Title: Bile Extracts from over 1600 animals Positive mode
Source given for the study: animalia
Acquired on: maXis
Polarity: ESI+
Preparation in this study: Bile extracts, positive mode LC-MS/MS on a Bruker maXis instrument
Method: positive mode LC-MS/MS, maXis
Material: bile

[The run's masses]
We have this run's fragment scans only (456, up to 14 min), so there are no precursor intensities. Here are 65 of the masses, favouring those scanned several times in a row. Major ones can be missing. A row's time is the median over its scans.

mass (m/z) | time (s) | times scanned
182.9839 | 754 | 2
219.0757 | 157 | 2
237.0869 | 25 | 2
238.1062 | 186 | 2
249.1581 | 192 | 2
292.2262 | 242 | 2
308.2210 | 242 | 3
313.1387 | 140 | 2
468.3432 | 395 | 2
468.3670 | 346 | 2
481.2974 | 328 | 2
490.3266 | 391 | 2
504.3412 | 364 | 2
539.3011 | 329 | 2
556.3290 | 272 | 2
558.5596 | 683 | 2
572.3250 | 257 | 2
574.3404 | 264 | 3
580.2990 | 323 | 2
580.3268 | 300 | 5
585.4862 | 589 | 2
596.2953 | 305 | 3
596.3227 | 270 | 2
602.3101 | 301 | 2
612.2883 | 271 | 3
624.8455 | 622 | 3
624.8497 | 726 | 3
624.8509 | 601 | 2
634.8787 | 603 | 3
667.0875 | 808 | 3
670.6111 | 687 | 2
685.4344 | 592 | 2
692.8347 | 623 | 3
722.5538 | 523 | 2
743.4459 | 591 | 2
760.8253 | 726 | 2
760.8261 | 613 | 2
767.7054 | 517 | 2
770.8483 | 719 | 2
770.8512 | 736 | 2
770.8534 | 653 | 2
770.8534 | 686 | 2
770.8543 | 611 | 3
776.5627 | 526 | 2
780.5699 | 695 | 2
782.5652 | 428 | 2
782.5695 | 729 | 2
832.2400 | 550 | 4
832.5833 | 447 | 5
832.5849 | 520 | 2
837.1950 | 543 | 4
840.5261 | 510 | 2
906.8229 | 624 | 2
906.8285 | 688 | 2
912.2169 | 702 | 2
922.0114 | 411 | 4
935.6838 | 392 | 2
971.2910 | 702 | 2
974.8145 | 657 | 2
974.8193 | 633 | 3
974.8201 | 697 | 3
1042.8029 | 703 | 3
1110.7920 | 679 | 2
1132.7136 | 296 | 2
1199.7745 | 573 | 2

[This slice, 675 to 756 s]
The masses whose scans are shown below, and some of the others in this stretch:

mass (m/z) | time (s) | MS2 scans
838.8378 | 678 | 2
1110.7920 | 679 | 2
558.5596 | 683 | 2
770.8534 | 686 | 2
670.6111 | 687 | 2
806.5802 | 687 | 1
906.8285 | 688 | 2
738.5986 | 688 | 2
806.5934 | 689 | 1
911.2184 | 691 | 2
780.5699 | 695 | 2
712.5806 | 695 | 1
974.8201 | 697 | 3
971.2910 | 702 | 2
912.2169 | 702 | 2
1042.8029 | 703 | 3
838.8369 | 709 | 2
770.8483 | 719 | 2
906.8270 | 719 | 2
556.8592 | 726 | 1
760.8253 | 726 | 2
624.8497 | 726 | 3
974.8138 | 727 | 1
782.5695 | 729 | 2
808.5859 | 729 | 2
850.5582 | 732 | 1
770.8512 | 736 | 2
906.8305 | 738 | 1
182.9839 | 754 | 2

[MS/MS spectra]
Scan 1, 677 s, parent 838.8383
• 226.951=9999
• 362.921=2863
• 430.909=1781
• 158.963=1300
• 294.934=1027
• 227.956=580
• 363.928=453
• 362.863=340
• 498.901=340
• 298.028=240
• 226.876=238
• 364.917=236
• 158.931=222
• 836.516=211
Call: Reads as salt cluster ion. Confidence 0.89.

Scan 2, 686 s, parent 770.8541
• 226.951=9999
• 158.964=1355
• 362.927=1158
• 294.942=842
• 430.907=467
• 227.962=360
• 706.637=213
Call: Reads as salt cluster ion. Confidence 0.90.

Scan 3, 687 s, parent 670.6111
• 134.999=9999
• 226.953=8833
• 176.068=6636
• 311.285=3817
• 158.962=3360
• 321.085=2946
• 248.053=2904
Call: Best ion formula, uncertain: C44H80NO3+. A better scan would help confirm this.

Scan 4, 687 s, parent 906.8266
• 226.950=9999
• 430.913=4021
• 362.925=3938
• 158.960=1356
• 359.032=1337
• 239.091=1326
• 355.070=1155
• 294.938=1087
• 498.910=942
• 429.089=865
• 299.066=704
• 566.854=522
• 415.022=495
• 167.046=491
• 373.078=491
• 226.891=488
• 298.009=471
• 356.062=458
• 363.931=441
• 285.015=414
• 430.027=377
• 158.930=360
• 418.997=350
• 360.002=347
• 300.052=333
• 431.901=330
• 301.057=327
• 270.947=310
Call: Reads as salt cluster ion. A better scan would help confirm this. Confidence 0.88.

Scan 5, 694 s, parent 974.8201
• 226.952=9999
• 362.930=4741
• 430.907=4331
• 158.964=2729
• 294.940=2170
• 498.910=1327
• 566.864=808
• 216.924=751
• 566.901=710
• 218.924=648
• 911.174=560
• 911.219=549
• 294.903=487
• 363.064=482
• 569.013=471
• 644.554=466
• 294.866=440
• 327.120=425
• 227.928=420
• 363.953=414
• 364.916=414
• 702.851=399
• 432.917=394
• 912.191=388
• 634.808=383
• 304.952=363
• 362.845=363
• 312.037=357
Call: Best ion formula, uncertain: C63H108NO6+. A better scan would help confirm this. Some main peaks are unassigned, so the spectrum may be mixed.

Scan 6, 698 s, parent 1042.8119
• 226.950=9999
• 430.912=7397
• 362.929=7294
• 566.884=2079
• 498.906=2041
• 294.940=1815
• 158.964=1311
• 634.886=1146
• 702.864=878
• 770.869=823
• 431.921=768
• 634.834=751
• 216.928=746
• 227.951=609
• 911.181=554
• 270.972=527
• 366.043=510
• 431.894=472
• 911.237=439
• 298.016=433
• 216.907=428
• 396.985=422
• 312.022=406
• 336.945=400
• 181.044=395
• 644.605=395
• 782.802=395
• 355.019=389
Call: Likely salt cluster ion: C15H11O26F6Na14+. Confidence 0.94.

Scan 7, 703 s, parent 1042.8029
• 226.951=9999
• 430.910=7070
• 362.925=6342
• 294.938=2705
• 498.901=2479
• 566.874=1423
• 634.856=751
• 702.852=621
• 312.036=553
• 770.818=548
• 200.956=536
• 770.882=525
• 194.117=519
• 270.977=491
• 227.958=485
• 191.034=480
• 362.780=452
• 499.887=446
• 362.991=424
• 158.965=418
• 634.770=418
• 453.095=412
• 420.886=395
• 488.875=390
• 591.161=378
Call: Reads as salt cluster ion. Confidence 0.95.

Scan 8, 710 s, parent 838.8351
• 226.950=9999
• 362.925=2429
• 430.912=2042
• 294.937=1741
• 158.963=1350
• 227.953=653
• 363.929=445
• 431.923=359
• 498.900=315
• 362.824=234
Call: Reads as salt cluster ion. Confidence 0.89.

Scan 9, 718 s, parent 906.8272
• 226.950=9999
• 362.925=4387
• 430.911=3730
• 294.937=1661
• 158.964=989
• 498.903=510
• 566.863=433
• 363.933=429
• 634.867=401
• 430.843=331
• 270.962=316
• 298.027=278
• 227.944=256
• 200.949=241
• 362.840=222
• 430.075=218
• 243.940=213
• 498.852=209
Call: Reads as salt cluster ion. Confidence 0.90.

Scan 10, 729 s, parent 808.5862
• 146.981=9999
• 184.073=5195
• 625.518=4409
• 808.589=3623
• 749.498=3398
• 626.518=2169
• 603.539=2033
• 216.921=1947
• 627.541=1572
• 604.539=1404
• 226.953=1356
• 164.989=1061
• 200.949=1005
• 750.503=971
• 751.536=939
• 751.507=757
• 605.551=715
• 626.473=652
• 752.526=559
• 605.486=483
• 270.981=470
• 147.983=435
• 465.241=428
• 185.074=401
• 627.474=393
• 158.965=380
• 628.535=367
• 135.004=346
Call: Fragment formulas: 749.498 C41H75NaO8P+, 605.551 C39H73O4+, 146.981 C2H5NaO4P+. Best ion formula, uncertain: C44H84NNaO8P+. Confidence 0.59. Likely class: Glycerophospholipids.

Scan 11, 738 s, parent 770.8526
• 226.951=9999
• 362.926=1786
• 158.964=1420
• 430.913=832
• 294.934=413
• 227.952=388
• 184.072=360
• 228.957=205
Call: Reads as salt cluster ion. A better scan would help confirm this. Confidence 0.88.

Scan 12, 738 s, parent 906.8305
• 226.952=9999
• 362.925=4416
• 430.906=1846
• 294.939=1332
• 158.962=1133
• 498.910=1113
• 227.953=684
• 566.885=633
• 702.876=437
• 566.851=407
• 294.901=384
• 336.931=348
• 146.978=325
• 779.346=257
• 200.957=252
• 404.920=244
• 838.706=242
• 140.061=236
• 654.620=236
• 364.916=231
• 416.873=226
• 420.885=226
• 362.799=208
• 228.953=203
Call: Reads as salt cluster ion. A better scan would help confirm this. Confidence 0.85.

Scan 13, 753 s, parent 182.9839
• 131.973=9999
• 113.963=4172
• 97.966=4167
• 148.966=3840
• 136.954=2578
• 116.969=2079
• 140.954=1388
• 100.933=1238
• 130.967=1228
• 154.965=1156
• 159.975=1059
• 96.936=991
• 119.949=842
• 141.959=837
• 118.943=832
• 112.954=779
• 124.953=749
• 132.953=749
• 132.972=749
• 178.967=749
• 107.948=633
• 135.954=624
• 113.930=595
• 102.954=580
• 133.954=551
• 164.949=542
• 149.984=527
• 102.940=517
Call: Reads as inorganic or metal-containing ion. Confidence 0.80.

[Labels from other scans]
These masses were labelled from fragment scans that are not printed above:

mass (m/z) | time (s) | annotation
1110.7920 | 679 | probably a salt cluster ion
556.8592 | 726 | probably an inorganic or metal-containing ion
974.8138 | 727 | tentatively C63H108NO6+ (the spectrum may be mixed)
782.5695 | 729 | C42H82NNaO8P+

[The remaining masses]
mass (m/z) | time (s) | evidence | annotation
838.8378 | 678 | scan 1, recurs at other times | probably a salt cluster ion (perhaps background, or a peak's tail)
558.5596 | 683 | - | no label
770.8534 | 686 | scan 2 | probably a salt cluster ion
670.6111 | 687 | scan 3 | tentatively C44H80NO3+
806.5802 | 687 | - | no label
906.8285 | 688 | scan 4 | probably a salt cluster ion
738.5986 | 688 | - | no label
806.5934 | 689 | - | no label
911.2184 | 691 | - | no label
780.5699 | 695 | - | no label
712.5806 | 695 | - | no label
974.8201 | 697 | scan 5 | tentatively C63H108NO6+ (the spectrum may be mixed)
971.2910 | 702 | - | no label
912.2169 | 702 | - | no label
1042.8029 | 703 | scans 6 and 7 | probably a salt cluster ion
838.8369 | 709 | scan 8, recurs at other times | probably a salt cluster ion (perhaps background, or a peak's tail)
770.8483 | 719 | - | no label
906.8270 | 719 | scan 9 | probably a salt cluster ion
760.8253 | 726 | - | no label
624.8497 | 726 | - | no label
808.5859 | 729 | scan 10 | tentatively C44H84NNaO8P+
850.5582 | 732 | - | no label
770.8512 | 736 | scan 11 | probably a salt cluster ion
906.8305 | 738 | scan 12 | probably a salt cluster ion
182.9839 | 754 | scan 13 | probably an inorganic or metal-containing ion